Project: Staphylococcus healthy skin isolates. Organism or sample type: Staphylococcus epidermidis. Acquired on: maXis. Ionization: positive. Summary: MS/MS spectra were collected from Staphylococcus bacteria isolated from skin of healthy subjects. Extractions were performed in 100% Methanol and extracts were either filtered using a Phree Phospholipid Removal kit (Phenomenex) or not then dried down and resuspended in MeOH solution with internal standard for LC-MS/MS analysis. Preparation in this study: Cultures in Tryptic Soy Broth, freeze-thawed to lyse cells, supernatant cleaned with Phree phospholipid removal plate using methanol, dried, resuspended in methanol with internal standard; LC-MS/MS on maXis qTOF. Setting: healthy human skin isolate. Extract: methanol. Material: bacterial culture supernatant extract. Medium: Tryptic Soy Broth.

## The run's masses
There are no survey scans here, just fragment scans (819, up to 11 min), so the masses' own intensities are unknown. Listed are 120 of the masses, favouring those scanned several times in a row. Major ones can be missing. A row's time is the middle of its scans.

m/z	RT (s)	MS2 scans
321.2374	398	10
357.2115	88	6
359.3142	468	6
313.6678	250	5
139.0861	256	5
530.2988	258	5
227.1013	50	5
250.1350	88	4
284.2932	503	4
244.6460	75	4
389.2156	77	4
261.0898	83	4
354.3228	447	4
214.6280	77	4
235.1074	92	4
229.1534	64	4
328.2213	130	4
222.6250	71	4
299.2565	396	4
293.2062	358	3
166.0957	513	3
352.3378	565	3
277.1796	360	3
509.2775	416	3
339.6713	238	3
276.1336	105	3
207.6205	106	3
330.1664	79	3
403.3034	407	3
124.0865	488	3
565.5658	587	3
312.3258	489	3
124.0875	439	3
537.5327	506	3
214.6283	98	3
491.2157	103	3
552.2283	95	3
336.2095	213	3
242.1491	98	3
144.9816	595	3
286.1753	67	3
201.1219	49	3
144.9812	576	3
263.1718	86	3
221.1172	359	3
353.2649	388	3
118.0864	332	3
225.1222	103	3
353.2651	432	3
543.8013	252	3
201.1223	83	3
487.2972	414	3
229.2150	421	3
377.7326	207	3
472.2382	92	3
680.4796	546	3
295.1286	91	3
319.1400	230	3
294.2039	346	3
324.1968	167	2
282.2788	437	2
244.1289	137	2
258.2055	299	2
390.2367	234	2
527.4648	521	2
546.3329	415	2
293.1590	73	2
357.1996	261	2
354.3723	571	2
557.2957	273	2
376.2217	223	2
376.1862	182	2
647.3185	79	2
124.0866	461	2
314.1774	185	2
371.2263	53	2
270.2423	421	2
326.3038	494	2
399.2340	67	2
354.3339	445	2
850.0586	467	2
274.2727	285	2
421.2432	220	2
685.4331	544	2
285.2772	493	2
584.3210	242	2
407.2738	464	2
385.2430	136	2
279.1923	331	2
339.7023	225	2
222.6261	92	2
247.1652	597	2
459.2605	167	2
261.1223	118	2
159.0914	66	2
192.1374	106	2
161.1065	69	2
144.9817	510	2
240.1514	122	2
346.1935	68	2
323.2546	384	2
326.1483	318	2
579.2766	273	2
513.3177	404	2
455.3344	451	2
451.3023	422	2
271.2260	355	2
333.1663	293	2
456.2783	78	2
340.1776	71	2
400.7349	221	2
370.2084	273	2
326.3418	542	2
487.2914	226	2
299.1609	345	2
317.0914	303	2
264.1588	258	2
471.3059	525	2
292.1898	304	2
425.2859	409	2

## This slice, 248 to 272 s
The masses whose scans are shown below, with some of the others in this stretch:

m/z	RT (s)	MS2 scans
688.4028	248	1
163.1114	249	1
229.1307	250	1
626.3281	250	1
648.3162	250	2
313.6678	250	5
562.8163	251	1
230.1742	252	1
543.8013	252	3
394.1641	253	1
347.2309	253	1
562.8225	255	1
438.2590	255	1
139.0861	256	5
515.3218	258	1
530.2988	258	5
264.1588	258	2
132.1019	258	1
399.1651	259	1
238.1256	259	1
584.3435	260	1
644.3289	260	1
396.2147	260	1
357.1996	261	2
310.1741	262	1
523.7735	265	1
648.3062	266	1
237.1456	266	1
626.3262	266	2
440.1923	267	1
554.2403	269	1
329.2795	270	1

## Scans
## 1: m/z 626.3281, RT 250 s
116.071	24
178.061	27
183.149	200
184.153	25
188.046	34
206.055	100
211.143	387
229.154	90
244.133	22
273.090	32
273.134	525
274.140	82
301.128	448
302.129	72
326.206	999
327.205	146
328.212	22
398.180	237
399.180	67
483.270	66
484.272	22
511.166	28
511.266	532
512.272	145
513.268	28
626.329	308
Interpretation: Likely formula C31H43N7O7 ([M+H]+, ion C31H44N7O7+).
Fragment ions:
- 183.149 C10H19N2O+
- 206.055 C9H8N3O3+
- 211.143 C11H19N2O2+
- 229.154 C11H21N2O3+
- 626.329 C31H44N7O7+ (precursor)

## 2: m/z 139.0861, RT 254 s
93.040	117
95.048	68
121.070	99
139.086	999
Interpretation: Ion formula probably C7H11N2O+.

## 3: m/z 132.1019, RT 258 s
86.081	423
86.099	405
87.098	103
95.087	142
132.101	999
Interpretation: Ion formula C6H14NO2+; adduct and structure open. Possibly formed in the source.

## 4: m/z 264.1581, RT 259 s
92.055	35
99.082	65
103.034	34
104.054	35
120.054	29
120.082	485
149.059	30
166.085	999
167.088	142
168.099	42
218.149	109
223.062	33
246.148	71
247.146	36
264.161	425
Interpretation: Tentatively Phe-C6:0, CCCCCC(=O)NC(Cc1ccccc1)C(=O)O (C15H21NO3, [M+H]+).
Fragment ions:
- 99.082 C6H11O+
- 120.082 C8H10N+
- 166.085 C9H12NO2+ (loss of C6H10O)
- 246.148 C15H20NO2+ (loss of H2O)
- 264.161 C15H22NO3+ (precursor)
Chance of each structure for C15H21NO3 [M+H]+:
- Phe-C6:0, CCCCCC(=O)NC(Cc1ccccc1)C(=O)O: 0.64
- 2-(4-methylpentanoylamino)-3-phenylpropanoic acid, CC(C)CCC(=O)NC(Cc1ccccc1)C(=O)O: 0.07
- other: 0.29

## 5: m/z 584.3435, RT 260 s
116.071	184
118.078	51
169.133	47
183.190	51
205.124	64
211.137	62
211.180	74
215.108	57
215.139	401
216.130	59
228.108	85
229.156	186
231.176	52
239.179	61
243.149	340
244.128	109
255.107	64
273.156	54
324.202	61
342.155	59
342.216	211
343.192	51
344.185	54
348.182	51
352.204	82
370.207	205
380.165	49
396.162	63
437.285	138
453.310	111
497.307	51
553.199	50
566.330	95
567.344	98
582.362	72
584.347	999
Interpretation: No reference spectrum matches. No formula scored well. Mass differences fit H2O to 566.330. Fragments with one fitting formula: 116.071 C5H10NO2+.

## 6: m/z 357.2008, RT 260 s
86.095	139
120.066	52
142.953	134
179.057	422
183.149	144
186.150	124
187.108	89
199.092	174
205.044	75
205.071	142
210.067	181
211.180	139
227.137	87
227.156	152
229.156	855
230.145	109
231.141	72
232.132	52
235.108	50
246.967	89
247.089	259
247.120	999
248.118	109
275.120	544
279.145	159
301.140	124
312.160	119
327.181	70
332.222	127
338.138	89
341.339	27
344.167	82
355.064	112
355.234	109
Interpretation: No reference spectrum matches. Candidate ion formulas, none certain: C17H29N2O6+, score 0.12. Mass differences fit C4H8 to 301.140. Fragments with one fitting formula: 86.095 C5H12N+.

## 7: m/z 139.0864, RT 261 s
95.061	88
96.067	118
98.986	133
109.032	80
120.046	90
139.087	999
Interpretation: Ion formula probably C7H11N2O+.

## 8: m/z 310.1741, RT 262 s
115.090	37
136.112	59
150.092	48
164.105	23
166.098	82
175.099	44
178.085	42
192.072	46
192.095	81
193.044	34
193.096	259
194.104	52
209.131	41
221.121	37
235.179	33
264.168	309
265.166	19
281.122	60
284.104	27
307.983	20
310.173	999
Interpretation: Ion formula probably C15H24N3O4+. This ion alone may not settle the call.
Fragment ions:
- 136.112 C9H14N+
- 150.092 C9H12NO+
- 164.105 C10H14NO+
- 166.098 C8H12N3O+
- 178.085 C10H12NO2+
- 193.096 C10H13N2O2+
- 235.179 C14H23N2O+ (loss of CHNO3)
- 264.168 C14H22N3O2+ (loss of CH2O2)
- 310.173 C15H24N3O4+ (precursor)

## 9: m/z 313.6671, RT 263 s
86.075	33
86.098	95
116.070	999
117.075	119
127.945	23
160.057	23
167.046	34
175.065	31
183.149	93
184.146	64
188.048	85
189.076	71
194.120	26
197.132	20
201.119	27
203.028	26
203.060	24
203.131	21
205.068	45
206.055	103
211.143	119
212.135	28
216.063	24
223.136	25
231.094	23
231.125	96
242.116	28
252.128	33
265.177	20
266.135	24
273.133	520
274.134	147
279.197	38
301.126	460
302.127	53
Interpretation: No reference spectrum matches. No formula scored well. Fragments with one fitting formula: 86.098 C5H12N+.

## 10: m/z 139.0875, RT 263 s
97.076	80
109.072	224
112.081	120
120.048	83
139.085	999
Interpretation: Ion formula C7H11N2O+; adduct and structure open. A better scan would help confirm this.

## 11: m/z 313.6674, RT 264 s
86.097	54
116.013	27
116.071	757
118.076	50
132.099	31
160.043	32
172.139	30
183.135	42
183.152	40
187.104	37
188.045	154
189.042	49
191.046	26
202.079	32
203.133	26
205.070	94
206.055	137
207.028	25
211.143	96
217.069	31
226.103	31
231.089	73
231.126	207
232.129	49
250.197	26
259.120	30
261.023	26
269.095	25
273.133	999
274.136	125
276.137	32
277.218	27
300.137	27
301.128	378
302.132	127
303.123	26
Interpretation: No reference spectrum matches. No formula scored well. Fragments with one fitting formula: 86.097 C5H12N+.

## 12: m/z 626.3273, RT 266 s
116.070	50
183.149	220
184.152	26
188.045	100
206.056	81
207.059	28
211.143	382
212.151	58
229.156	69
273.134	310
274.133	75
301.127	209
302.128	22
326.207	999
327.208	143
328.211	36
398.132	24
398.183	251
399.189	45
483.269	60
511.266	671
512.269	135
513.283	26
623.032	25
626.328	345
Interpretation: Likely formula C31H43N7O7 ([M+H]+, ion C31H44N7O7+).
Fragment ions:
- 116.070 C5H10NO2+
- 183.149 C10H19N2O+
- 188.045 C9H6N3O2+
- 206.056 C9H8N3O3+
- 211.143 C11H19N2O2+
- 212.151 C9H18N5O+
- 398.183 C20H24N5O4+
- 626.328 C31H44N7O7+ (precursor)

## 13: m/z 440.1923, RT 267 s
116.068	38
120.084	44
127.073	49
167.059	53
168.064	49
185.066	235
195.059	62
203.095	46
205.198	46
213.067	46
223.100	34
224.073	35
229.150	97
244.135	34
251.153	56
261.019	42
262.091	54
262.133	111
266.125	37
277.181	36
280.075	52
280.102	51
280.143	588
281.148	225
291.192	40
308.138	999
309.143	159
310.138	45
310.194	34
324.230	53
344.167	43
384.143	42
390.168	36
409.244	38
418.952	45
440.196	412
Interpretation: Likely formula C22H25N5O5 ([M+H]+, ion C22H26N5O5+). A better scan would help confirm this.
Fragment ions:
- 167.059 C11H7N2+
- 185.066 C6H9N4O3+
- 251.153 C17H19N2+
- 262.091 C11H12N5O3+
- 262.133 C17H16N3+
- 280.102 C11H14N5O4+
- 310.138 C14H20N3O5+
- 440.196 C22H26N5O5+ (precursor)
Chance of each structure for C22H25N5O5 [M+H]+:
- CC(C)CC(NC(=O)c1cc2c(cn1)[nH]c1ccccc12)C(=O)NC(CC(N)=O)C(=O)O (in silico): 0.13
- other: 0.87

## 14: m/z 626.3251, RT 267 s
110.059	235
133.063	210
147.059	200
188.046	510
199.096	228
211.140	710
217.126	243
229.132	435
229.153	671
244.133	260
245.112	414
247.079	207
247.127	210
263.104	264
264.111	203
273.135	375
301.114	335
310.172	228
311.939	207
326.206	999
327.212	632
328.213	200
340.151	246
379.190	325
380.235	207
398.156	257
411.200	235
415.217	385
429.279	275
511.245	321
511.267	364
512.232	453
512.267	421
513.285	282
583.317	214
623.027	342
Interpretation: Likely formula C31H43N7O7 ([M+H]+, ion C31H44N7O7+). Likely class: Carboxylic acids and derivatives. A better scan would help confirm this.
Fragment ions:
- 110.059 C6H8NO+
- 188.046 C9H6N3O2+
- 211.140 C6H19N4O4+
- 229.153 C11H21N2O3+
- 247.127 C10H19N2O5+
- 512.232 C29H30N5O4+

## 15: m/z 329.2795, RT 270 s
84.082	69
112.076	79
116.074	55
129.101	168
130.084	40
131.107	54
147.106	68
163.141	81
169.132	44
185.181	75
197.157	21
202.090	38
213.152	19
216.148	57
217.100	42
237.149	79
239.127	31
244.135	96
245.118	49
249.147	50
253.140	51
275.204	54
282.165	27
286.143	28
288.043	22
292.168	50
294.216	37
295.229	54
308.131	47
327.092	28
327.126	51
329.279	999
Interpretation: Ion formula probably C18H37N2O3+. A better scan would help confirm this.

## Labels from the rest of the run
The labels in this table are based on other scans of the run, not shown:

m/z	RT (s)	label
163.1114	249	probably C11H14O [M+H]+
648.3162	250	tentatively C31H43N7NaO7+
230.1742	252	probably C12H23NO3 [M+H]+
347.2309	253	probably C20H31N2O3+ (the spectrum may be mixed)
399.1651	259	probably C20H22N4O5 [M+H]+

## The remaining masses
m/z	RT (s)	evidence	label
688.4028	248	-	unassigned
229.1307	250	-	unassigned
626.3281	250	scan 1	probably C31H43N7O7 [M+H]+
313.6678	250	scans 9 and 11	unassigned
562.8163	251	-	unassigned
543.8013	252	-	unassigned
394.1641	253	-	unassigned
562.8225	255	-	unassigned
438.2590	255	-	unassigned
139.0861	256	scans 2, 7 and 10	tentatively C7H11N2O+
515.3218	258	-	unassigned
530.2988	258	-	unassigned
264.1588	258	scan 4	tentatively Phe-C6:0, C15H21NO3 [M+H]+
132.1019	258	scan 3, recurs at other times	probably C6H14NO2+ (perhaps background, or a peak's tail)
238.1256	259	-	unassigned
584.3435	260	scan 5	unassigned
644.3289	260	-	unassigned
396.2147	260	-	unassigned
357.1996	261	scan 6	unassigned
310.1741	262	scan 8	tentatively C15H24N3O4+
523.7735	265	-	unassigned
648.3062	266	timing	probably [M+Na]+ of the molecule that gives 626.3262 (C31H43N7O7)
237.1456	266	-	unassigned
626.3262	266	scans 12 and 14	probably C31H43N7O7 [M+H]+
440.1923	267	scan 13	probably C22H25N5O5 [M+H]+
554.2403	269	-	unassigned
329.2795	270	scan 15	tentatively C18H37N2O3+

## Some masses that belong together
- At 266 s, 2 masses probably come from one molecule, C31H43N7O7: 626.3262 [M+H]+ and 648.3062 [M+Na]+.